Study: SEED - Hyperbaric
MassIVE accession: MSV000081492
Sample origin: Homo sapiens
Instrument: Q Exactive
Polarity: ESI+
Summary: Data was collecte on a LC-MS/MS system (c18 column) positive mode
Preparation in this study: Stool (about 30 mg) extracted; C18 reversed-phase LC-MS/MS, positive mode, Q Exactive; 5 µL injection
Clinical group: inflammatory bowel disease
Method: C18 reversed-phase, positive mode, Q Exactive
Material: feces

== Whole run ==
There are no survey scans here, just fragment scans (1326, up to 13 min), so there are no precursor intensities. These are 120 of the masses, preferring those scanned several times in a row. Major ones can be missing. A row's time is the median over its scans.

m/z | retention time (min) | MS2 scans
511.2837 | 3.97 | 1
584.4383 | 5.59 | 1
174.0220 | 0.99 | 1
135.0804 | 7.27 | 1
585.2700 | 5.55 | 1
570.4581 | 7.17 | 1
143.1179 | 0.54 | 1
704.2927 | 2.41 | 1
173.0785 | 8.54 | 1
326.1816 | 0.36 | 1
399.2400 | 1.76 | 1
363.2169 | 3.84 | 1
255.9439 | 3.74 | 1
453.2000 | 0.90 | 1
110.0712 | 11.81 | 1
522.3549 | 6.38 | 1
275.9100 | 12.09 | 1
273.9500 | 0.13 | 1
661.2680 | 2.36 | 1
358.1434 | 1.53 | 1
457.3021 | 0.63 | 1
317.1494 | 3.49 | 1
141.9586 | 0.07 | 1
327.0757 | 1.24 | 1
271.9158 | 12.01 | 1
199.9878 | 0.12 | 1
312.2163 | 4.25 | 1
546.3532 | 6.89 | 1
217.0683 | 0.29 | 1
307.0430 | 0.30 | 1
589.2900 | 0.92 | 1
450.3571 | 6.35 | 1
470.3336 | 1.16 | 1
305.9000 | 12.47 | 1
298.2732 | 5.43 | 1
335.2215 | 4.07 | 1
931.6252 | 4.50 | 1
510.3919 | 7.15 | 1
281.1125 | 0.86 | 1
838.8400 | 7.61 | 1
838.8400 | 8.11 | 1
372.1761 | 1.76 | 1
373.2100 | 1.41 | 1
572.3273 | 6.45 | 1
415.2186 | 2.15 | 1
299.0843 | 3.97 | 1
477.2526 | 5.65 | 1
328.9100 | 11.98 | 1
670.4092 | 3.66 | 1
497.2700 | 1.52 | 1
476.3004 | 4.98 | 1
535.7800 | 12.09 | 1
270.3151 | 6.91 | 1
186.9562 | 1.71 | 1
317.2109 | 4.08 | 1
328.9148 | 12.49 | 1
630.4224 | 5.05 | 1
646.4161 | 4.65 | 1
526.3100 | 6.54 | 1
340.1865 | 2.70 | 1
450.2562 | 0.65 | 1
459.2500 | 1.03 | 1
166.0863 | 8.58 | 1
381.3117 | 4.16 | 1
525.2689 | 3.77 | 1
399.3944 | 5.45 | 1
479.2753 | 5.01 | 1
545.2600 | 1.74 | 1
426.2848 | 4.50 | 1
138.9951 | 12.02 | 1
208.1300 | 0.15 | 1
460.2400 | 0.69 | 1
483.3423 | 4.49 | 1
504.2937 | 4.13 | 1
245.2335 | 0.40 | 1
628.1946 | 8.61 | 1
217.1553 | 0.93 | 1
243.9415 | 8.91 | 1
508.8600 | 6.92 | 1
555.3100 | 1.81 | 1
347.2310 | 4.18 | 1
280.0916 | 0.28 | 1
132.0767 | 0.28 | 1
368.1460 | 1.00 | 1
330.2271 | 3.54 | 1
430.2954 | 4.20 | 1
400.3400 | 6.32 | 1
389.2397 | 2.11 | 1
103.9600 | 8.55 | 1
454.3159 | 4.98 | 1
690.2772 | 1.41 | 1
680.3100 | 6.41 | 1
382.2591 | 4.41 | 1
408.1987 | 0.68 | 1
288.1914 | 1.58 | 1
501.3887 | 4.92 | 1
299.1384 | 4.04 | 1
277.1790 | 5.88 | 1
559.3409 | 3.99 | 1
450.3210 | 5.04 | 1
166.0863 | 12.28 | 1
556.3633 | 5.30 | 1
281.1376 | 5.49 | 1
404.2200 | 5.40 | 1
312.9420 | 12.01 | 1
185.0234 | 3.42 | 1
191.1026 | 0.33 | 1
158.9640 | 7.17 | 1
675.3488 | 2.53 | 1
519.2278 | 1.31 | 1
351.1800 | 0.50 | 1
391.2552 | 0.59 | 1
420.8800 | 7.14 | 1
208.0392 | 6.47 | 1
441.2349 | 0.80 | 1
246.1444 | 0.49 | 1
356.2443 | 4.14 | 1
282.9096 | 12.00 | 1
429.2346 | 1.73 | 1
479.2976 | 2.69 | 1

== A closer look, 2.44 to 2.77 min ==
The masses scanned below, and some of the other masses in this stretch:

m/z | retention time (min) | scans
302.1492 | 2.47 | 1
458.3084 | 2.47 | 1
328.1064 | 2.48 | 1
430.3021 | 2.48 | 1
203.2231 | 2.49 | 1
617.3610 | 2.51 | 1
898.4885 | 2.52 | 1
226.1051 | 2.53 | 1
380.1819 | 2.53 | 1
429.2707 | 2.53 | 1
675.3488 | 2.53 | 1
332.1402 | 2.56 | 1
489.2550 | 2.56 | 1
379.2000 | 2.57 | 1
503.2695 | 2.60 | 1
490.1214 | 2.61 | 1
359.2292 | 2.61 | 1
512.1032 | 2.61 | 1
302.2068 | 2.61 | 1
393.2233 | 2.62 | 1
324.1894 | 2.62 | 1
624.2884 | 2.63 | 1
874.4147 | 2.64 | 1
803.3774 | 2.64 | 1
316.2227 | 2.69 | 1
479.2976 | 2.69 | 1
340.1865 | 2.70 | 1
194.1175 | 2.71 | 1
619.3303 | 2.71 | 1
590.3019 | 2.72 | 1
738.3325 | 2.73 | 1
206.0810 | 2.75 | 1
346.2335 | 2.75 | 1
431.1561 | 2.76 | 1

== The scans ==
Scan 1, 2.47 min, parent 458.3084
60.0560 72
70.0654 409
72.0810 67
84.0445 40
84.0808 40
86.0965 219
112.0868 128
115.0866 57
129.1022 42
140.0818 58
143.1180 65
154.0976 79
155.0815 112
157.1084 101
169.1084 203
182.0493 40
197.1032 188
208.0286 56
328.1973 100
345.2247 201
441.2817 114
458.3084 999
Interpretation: Likely formula C20H39N7O5 ([M+H]+, ion C20H40N7O5+). (p = 0.94).
Peak formulas, by exact mass: 458.3084 precursor; 441.2817 C20H37N6O5+; 345.2247 C14H29N6O4+; 328.1973 C14H26N5O4+; 197.1032 C8H13N4O2+; 169.1084 C7H13N4O+; 157.1084 C6H13N4O+; 155.0815 C7H11N2O2+; 154.0976 C7H12N3O+; 143.1180 C7H15N2O+; 140.0818 C6H10N3O+; 129.1022 C6H13N2O+; 115.0866 C5H11N2O+; 112.0868 C5H10N3+; 86.0965 C5H12N+; 84.0808 C5H10N+; 84.0445 C4H6NO+; 72.0810 C4H10N+; 70.0654 C4H8N+

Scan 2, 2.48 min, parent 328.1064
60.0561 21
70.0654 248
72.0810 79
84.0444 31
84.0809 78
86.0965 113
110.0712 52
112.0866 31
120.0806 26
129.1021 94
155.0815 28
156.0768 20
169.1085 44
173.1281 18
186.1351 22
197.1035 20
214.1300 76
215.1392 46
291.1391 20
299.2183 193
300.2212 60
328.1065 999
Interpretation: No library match. No confident formula. Fragments with one fitting formula: 169.1085 C7H13N4O+, 156.0768 C6H10N3O2+, 155.0815 C7H11N2O2+, 129.1021 C6H13N2O+, 120.0806 C8H10N+, 112.0866 C5H10N3+, 110.0712 C5H8N3+, 86.0965 C5H12N+, 84.0809 C5H10N+, 84.0444 C4H6NO+, 72.0810 C4H10N+, 70.0654 C4H8N+. Possible markers: 110.0712 (histidine immonium), 86.0965 (leucine or isoleucine immonium), 84.0809 (lysine or pipecolate immonium).

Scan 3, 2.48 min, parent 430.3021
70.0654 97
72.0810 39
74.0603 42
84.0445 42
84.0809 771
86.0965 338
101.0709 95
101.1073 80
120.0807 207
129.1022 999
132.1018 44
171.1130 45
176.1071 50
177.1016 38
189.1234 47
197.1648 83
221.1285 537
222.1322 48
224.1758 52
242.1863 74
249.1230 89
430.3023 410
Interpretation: Likely formula C20H39N5O5 ([M+H]+, ion C20H40N5O5+). (p = 0.95).
Peak formulas, by exact mass: 430.3023 precursor; 242.1863 C12H24N3O2+; 224.1758 C12H22N3O+; 221.1285 C12H17N2O2+; 197.1648 C11H21N2O+; 189.1234 C8H17N2O3+; 176.1071 C11H14NO+; 171.1130 C8H15N2O2+; 132.1018 C6H14NO2+; 129.1022 C6H13N2O+; 120.0807 C8H10N+; 101.1073 C5H13N2+; 101.0709 C4H9N2O+; 86.0965 C5H12N+; 84.0809 C5H10N+; 84.0445 C4H6NO+; 74.0603 C3H8NO+; 70.0654 C4H8N+

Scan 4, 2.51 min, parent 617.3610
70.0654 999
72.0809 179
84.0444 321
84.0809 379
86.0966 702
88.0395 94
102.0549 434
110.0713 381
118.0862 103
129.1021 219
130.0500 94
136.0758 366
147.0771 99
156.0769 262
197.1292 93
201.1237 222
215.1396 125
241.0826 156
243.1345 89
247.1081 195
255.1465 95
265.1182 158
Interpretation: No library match. No confident formula. Fragments with one fitting formula: 156.0769 C6H10N3O2+, 136.0758 C8H10NO+, 130.0500 C5H8NO3+, 129.1021 C6H13N2O+, 118.0862 C5H12NO2+, 110.0713 C5H8N3+, 102.0549 C4H8NO2+, 88.0395 C3H6NO2+, 86.0966 C5H12N+, 84.0809 C5H10N+, 84.0444 C4H6NO+, 72.0809 C4H10N+, 70.0654 C4H8N+. Possible markers: 136.0758 (tyrosine immonium), 110.0713 (histidine immonium), 86.0966 (leucine or isoleucine immonium).

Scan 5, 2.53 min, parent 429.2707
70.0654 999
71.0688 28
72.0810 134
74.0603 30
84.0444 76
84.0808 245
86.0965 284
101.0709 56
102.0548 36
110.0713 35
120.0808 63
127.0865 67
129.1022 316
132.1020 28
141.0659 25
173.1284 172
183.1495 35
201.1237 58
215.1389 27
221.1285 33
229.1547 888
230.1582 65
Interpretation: Likely formula C20H36N4O6 ([M+H]+, ion C20H37N4O6+). (p = 0.99).
Chance of each structure for C20H36N4O6 [M+H]+: CCC(C)C(NC(=O)C1CCCN1C(=O)C(NC(=O)C(N)C(C)O)C(C)C)C(=O)O (in silico), p=0.09; CC(C)CC(NC(=O)C1CCCN1C(=O)C(NC(=O)C(N)C(C)O)C(C)C)C(=O)O (in silico), p=0.03; something else, p=0.88
Peak formulas, by exact mass: 229.1547 C11H21N2O3+; 201.1237 C9H17N2O3+; 173.1284 C8H17N2O2+; 129.1022 C6H13N2O+; 127.0865 C6H11N2O+; 120.0808 C8H10N+; 101.0709 C4H9N2O+; 86.0965 C5H12N+; 84.0808 C5H10N+; 84.0444 C4H6NO+; 72.0810 C4H10N+; 70.0654 C4H8N+

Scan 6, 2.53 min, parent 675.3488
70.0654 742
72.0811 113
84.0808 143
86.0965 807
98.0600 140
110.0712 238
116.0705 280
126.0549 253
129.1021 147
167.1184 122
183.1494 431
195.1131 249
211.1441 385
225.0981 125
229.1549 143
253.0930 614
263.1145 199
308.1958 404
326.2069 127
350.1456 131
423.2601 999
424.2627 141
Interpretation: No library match. No confident formula. Fragments with one fitting formula: 167.1184 C9H15N2O+, 129.1021 C6H13N2O+, 126.0549 C6H8NO2+, 116.0705 C5H10NO2+, 110.0712 C5H8N3+, 98.0600 C5H8NO+, 86.0965 C5H12N+, 84.0808 C5H10N+, 72.0811 C4H10N+, 70.0654 C4H8N+. Possible markers: 110.0712 (histidine immonium), 86.0965 (leucine or isoleucine immonium), 70.0654 (proline immonium).

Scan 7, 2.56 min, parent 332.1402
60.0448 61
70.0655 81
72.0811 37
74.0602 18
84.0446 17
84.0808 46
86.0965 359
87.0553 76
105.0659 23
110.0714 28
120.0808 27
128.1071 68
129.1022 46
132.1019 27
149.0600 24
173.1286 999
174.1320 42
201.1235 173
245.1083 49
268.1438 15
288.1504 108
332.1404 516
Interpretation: Likely formula C17H18FN3O3 ([M+H]+, ion C17H19FN3O3+).

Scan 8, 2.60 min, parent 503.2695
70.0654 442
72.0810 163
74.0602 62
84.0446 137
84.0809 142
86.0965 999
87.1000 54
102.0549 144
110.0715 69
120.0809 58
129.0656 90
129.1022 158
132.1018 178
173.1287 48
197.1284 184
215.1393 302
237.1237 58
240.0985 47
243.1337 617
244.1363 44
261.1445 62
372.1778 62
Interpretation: Likely formula C22H38N4O9 ([M+H]+, ion C22H39N4O9+). (p = 0.73).
Chance of each structure for C22H38N4O9 [M+H]+: CC(C)CC(N)C(=O)NC(CCC(=O)O)C(=O)NC(CCC(=O)O)C(=O)NC(CC(C)C)C(=O)O, p=0.13; something else, p=0.87
Peak formulas, by exact mass: 261.1445 C11H21N2O5+; 243.1337 C11H19N2O4+; 240.0985 C10H14N3O4+; 237.1237 C12H17N2O3+; 215.1393 C10H19N2O3+; 197.1284 C10H17N2O2+; 173.1287 C8H17N2O2+; 132.1018 C6H14NO2+; 129.1022 C6H13N2O+; 129.0656 C5H9N2O2+; 120.0809 C8H10N+; 110.0715 C5H8N3+; 102.0549 C4H8NO2+; 86.0965 C5H12N+; 84.0809 C5H10N+; 84.0446 C4H6NO+; 74.0602 C3H8NO+; 72.0810 C4H10N+; 70.0654 C4H8N+

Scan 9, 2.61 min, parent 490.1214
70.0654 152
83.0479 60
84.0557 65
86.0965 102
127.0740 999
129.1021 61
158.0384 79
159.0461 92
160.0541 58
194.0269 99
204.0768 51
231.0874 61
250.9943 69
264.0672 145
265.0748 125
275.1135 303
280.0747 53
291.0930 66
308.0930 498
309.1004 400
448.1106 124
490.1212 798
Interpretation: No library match. Ranked ion formulas (unconfirmed): C21H24N5O5S2+, score 0.16. Neutral losses: C2H2O to 448.1106. Fragments with one fitting formula: 129.1021 C6H13N2O+, 86.0965 C5H12N+, 84.0557 C3H6N3+, 70.0654 C4H8N+. Possible markers: 70.0654 (proline immonium).

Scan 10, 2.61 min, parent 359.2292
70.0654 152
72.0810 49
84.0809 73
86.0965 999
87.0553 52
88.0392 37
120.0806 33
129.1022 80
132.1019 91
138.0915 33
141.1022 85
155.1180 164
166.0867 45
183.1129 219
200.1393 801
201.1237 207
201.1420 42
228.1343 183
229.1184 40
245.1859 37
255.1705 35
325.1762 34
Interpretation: [M+H]+ of C16H30N4O5; a weak lead is Asn-Leu-Ile, CCC(C)C(NC(=O)C(CC(C)C)NC(=O)C(N)CC(N)=O)C(=O)O or something close to it. (p = 0.52). Likely class: Polypeptides.
Peak formulas, by exact mass: 229.1184 C10H17N2O4+; 228.1343 C10H18N3O3+; 201.1237 C9H17N2O3+; 200.1393 C9H18N3O2+; 183.1129 C9H15N2O2+; 166.0867 C9H12NO2+; 155.1180 C8H15N2O+; 141.1022 C7H13N2O+; 132.1019 C6H14NO2+; 129.1022 C6H13N2O+; 87.0553 C3H7N2O+; 86.0965 C5H12N+; 84.0809 C5H10N+; 72.0810 C4H10N+; 70.0654 C4H8N+

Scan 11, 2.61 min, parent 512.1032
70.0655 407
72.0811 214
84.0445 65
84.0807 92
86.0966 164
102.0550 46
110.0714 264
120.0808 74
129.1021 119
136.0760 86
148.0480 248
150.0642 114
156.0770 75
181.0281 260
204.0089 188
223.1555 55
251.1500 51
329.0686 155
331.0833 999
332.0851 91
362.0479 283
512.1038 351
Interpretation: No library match. Ranked ion formulas (unconfirmed): C21H23N5NaO5S2+, score 0.15. Fragments with one fitting formula: 156.0770 C6H10N3O2+, 136.0760 C8H10NO+, 129.1021 C6H13N2O+, 120.0808 C8H10N+, 110.0714 C5H8N3+, 86.0966 C5H12N+, 84.0807 C5H10N+, 84.0445 C4H6NO+, 72.0811 C4H10N+, 70.0655 C4H8N+. Possible markers: 110.0714 (histidine immonium), 86.0966 (leucine or isoleucine immonium), 70.0655 (proline immonium).

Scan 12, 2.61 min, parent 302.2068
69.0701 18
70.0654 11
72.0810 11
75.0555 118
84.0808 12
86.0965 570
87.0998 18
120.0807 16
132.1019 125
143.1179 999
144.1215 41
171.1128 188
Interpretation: Likely formula C14H27N3O4 ([M+H]+, ion C14H28N3O4+). (p = 0.99).
Chance of each structure for C14H27N3O4 [M+H]+: Gly-Ile-Ile, CCC(C)C(NC(=O)C(NC(=O)CN)C(C)CC)C(=O)O, p=0.17; Gly-Leu-Ile, CCC(C)C(NC(=O)C(CC(C)C)NC(=O)CN)C(=O)O, p=0.05; Gly-Ile-Leu, CCC(C)C(NC(=O)CN)C(=O)NC(CC(C)C)C(=O)O, p=0.04; something else, p=0.74
Peak formulas, by exact mass: 171.1128 C8H15N2O2+; 143.1179 C7H15N2O+; 132.1019 C6H14NO2+; 86.0965 C5H12N+; 75.0555 C2H7N2O+

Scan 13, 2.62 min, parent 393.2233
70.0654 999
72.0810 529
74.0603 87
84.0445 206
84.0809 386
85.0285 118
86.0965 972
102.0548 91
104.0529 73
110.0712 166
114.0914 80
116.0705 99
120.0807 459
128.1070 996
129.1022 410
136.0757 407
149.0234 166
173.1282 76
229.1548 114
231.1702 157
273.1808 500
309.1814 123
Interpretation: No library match. Ranked ion formulas (unconfirmed): C17H33N2O8+, score 0.69. Under C17H33N2O8+: fragment formulas: 309.1814 C16H25N2O4+, 273.1808 C13H25N2O4+, 231.1702 C11H23N2O3+, 229.1548 C11H21N2O3+, 173.1282 C8H17N2O2+, 149.0234 C8H5O3+, 136.0757 C8H10NO+, 129.1022 C6H13N2O+, 128.1070 C7H14NO+, 120.0807 C8H10N+, 116.0705 C5H10NO2+, 114.0914 C6H12NO+, 102.0548 C4H8NO2+, 86.0965 C5H12N+, 85.0285 C4H5O2+, 84.0809 C5H10N+, 84.0445 C4H6NO+, 74.0603 C3H8NO+, 72.0810 C4H10N+, 70.0654 C4H8N+. Neutral losses: C6H10O5 to 231.1702.

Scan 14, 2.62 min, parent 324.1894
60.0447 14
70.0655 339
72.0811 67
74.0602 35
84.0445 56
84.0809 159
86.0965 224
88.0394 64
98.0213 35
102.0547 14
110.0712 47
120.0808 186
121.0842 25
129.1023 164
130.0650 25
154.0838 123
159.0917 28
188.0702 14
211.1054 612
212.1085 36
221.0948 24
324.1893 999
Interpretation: Appears at about the same time as scan 12, and together they fit one molecule, C14H27N3O4, as [M+H]+ there and [M+Na]+ here. So this ion is probably C14H27N3NaO4+.
Peak formulas, by exact mass: 324.1893 precursor; 211.1054 C8H16N2NaO3+; 159.0917 C10H11N2+; 154.0838 C6H13NNaO2+; 130.0650 C9H8N+; 129.1023 C6H13N2O+; 120.0808 C8H10N+; 110.0712 C5H8N3+; 98.0213 C2H5NNaO2+; 88.0394 C3H6NO2+; 86.0965 C5H12N+; 84.0809 C5H10N+; 84.0445 C4H6NO+; 74.0602 C3H8NO+; 72.0811 C4H10N+; 70.0655 C4H8N+

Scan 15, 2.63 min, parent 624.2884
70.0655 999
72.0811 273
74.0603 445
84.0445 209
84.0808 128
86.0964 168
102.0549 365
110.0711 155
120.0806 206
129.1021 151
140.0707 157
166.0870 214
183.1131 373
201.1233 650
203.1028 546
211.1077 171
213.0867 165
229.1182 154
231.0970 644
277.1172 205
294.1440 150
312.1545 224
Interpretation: Likely formula C28H41N5O11 ([M+H]+, ion C28H42N5O11+). (p = 0.76).
Chance of each structure for C28H41N5O11 [M+H]+: CC(C)C(NC(=O)C(CCC(=O)O)NC(=O)C(CCC(=O)O)NC(=O)C(N)C(C)O)C(=O)NC(Cc1ccccc1)C(=O)O (in silico), p=0.06; CC(C)C(NC(=O)C(CCC(=O)O)NC(=O)C(NC(=O)CCC(N)C(=O)O)C(C)O)C(=O)NC(Cc1ccccc1)C(=O)O (in silico), p=0.03; CC(C)C(NC(=O)C(NC(=O)C(CCC(=O)O)NC(=O)C(N)CCC(=O)O)C(C)O)C(=O)NC(Cc1ccccc1)C(=O)O (in silico), p=0.03; something else, p=0.88
Peak formulas, by exact mass: 312.1545 C14H22N3O5+; 294.1440 C14H20N3O4+; 277.1172 C12H15N5O3+•; 231.0970 C9H15N2O5+; 229.1182 C10H17N2O4+; 213.0867 C9H13N2O4+; 211.1077 C10H15N2O3+; 203.1028 C8H15N2O4+; 201.1233 C9H17N2O3+; 183.1131 C9H15N2O2+; 166.0870 C9H12NO2+; 140.0707 C7H10NO2+; 129.1021 C6H13N2O+; 120.0806 C8H10N+; 110.0711 C5H8N3+; 102.0549 C4H8NO2+; 86.0964 C5H12N+; 84.0808 C5H10N+; 84.0445 C4H6NO+; 74.0603 C3H8NO+; 72.0811 C4H10N+; 70.0655 C4H8N+

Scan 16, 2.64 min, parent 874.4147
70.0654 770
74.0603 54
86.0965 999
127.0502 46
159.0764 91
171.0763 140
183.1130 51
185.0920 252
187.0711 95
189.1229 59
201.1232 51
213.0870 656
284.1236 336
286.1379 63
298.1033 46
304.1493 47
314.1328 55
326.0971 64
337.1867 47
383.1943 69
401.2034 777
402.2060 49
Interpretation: Likely formula C36H59N9O16 ([M+H]+, ion C36H60N9O16+). (p = 0.72).
Peak formulas, by exact mass: 383.1943 C18H23N8O2+; 314.1328 C9H16N9O4+; 298.1033 C12H16N3O6+; 284.1236 C12H18N3O5+; 213.0870 C9H13N2O4+; 201.1232 C9H17N2O3+; 189.1229 C8H17N2O3+; 187.0711 C7H11N2O4+; 185.0920 C8H13N2O3+; 183.1130 C9H15N2O2+; 171.0763 C7H11N2O3+; 159.0764 C6H11N2O3+; 127.0502 C5H7N2O2+; 86.0965 C5H12N+; 74.0603 C3H8NO+; 70.0654 C4H8N+

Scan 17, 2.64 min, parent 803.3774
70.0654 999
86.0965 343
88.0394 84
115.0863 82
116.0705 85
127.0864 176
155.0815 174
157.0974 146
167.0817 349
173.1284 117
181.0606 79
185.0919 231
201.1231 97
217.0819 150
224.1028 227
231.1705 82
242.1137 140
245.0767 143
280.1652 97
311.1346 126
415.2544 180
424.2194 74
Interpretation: Likely formula C33H54N8O15 ([M+H]+, ion C33H55N8O15+). (p = 0.87). Likely class: Polypeptides.
Peak formulas, by exact mass: 280.1652 C14H22N3O3+; 245.0767 C9H13N2O6+; 242.1137 C10H16N3O4+; 231.1705 C11H23N2O3+; 224.1028 C10H14N3O3+; 217.0819 C8H13N2O5+; 201.1231 C9H17N2O3+; 185.0919 C8H13N2O3+; 181.0606 C8H9N2O3+; 173.1284 C8H17N2O2+; 167.0817 C8H11N2O2+; 157.0974 C7H13N2O2+; 155.0815 C7H11N2O2+; 127.0864 C6H11N2O+; 116.0705 C5H10NO2+; 115.0863 C5H11N2O+; 88.0394 C3H6NO2+; 86.0965 C5H12N+; 70.0654 C4H8N+

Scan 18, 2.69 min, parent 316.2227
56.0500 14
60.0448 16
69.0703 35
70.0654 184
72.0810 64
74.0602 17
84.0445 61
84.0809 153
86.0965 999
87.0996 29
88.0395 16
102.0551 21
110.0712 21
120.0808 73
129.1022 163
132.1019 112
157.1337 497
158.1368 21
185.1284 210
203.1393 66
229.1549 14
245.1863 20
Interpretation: [M+H]+ of C15H29N3O4; a weak lead is Ala-Leu-Ile, CCC(C)C(NC(=O)C(CC(C)C)NC(=O)C(C)N)C(=O)O or something close to it. (p = 0.51).
Peak formulas, by exact mass: 203.1393 C9H19N2O3+; 185.1284 C9H17N2O2+; 157.1337 C8H17N2O+; 132.1019 C6H14NO2+; 129.1022 C6H13N2O+; 120.0808 C8H10N+; 86.0965 C5H12N+; 84.0809 C5H10N+; 84.0445 C4H6NO+; 72.0810 C4H10N+; 70.0654 C4H8N+

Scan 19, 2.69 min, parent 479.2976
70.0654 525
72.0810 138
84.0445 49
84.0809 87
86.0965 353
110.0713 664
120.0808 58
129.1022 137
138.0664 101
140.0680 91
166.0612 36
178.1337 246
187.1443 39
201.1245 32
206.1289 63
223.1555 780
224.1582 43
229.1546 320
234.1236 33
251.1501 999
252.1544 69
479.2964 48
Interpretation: The ion is C23H39N6O5+. (p = 0.98). Likely class: Polypeptides.
Peak formulas, by exact mass: 479.2964 precursor; 251.1501 C12H19N4O2+; 229.1546 C11H21N2O3+; 223.1555 C11H19N4O+; 206.1289 C11H16N3O+; 178.1337 C10H16N3+; 138.0664 C6H8N3O+; 129.1022 C6H13N2O+; 120.0808 C8H10N+; 110.0713 C5H8N3+; 86.0965 C5H12N+; 84.0809 C5H10N+; 84.0445 C4H6NO+; 72.0810 C4H10N+; 70.0654 C4H8N+

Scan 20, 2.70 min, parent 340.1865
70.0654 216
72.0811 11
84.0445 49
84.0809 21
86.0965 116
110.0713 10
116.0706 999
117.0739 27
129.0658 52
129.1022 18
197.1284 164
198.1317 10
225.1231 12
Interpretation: [M+H]+ of C16H25N3O5; a weak lead is CCC(C)C(NC(=O)C1CCC(=O)N1)C(=O)N1CCCC1C(=O)O or something close to it. (p = 0.60).
Peak formulas, by exact mass: 197.1284 C10H17N2O2+; 129.0658 C5H9N2O2+; 116.0706 C5H10NO2+; 86.0965 C5H12N+; 84.0445 C4H6NO+; 70.0654 C4H8N+

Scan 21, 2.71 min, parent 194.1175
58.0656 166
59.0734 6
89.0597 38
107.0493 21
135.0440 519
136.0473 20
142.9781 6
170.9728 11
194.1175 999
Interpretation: [M]+ of C11H16NO2; best candidate, uncertain: (4-carboxyphenyl)methyl-trimethylazanium, C[N+](C)(C)Cc1ccc(C(=O)O)cc1. (p = 0.58).
Chance of each structure for C11H16NO2 [M]+: (4-carboxyphenyl)methyl-trimethylazanium, C[N+](C)(C)Cc1ccc(C(=O)O)cc1, p=0.58; (3-carboxyphenyl)methyl-trimethylazanium, C[N+](C)(C)Cc1cccc(C(=O)O)c1, p=0.06; something else, p=0.36
Peak formulas, by exact mass: 194.1175 precursor; 135.0440 C8H7O2+; 58.0656 C3H8N+

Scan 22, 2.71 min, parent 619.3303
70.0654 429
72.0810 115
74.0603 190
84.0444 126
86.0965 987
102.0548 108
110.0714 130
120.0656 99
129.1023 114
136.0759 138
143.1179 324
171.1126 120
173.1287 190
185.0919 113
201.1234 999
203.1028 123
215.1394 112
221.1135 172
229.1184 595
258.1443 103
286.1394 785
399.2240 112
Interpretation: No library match. No confident formula. Fragments with one fitting formula: 173.1287 C8H17N2O2+, 171.1126 C8H15N2O2+, 143.1179 C7H15N2O+, 136.0759 C8H10NO+, 129.1023 C6H13N2O+, 120.0656 C4H10NO3+, 110.0714 C5H8N3+, 102.0548 C4H8NO2+, 86.0965 C5H12N+, 84.0444 C4H6NO+, 74.0603 C3H8NO+, 72.0810 C4H10N+, 70.0654 C4H8N+. Possible markers: 86.0965 (leucine or isoleucine immonium), 70.0654 (proline immonium).

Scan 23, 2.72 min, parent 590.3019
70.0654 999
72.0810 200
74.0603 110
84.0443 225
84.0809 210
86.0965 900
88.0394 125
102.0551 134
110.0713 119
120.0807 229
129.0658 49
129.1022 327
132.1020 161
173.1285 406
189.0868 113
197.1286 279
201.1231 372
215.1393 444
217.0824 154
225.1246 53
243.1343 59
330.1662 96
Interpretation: Tentative composition C25H44N5O11+. This ion alone may not settle the call. (p = 0.63).
Peak formulas, by exact mass: 330.1662 C14H24N3O6+; 243.1343 C11H19N2O4+; 217.0824 C8H13N2O5+; 215.1393 C10H19N2O3+; 201.1231 C9H17N2O3+; 197.1286 C10H17N2O2+; 189.0868 C7H13N2O4+; 173.1285 C8H17N2O2+; 132.1020 C6H14NO2+; 129.1022 C6H13N2O+; 129.0658 C5H9N2O2+; 120.0807 C8H10N+; 110.0713 C5H8N3+; 102.0551 C4H8NO2+; 88.0394 C3H6NO2+; 86.0965 C5H12N+; 84.0809 C5H10N+; 84.0443 C4H6NO+; 74.0603 C3H8NO+; 72.0810 C4H10N+; 70.0654 C4H8N+

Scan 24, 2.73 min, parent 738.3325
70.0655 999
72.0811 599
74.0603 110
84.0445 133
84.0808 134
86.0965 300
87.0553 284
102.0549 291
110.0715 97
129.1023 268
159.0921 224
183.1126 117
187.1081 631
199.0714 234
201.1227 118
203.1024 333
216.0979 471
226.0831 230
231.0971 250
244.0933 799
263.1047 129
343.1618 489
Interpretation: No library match. No confident formula. Fragments with one fitting formula: 159.0921 C10H11N2+, 129.1023 C6H13N2O+, 110.0715 C5H8N3+, 102.0549 C4H8NO2+, 87.0553 C3H7N2O+, 86.0965 C5H12N+, 84.0808 C5H10N+, 84.0445 C4H6NO+, 74.0603 C3H8NO+, 72.0811 C4H10N+, 70.0655 C4H8N+. Possible markers: 159.0921 (tryptophan immonium), 86.0965 (leucine or isoleucine immonium), 70.0655 (proline immonium).

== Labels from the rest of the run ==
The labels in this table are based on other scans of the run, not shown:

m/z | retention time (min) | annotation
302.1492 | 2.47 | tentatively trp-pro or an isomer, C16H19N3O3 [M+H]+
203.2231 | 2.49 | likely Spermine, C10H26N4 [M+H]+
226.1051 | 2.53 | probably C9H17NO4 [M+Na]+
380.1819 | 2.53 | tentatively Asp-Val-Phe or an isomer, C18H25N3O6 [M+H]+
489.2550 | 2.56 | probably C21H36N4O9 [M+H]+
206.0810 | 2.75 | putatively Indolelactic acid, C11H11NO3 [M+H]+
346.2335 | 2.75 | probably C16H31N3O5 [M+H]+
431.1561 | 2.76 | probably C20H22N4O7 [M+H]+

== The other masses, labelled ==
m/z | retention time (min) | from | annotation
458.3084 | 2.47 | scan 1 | probably C20H39N7O5 [M+H]+
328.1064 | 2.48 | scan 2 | unassigned
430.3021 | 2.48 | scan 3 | probably C20H39N5O5 [M+H]+
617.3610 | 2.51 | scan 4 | unassigned
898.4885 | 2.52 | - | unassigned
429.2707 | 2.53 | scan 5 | probably C20H36N4O6 [M+H]+
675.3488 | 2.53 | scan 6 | unassigned
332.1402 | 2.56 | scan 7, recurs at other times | probably C17H18FN3O3 [M+H]+ (perhaps background, or a peak's tail)
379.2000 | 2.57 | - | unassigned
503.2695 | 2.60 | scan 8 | probably C22H38N4O9 [M+H]+
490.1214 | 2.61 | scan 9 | unassigned
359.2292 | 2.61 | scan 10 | tentatively Asn-Leu-Ile or an isomer, C16H30N4O5 [M+H]+
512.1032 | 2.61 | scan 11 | unassigned
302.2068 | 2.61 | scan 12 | probably C14H27N3O4 [M+H]+
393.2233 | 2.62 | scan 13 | unassigned
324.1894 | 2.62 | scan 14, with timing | probably [M+Na]+ of the molecule that gives 302.2068 (C14H27N3O4)
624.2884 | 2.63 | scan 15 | probably C28H41N5O11 [M+H]+
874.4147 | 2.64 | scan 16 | probably C36H59N9O16 [M+H]+
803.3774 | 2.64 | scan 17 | probably C33H54N8O15 [M+H]+
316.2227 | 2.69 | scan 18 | tentatively Ala-Leu-Ile or an isomer, C15H29N3O4 [M+H]+
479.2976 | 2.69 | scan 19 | C23H39N6O5+
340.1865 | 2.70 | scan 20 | tentatively CCC(C)C(NC(=O)C1CCC(=O)N1)C(=O)N1CCCC1C(=O)O or an isomer, C16H25N3O5 [M+H]+
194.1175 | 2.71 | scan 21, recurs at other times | tentatively (4-carboxyphenyl)methyl-trimethylazanium, C11H16NO2 [M]+, usually a lab contaminant (perhaps background, or a peak's tail)
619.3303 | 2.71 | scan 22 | unassigned
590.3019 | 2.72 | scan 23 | tentatively C25H44N5O11+
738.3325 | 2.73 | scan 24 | unassigned

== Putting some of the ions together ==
- At 2.61 min, 2 masses probably come from one molecule, C14H27N3O4: 302.2068 [M+H]+ and 324.1894 [M+Na]+.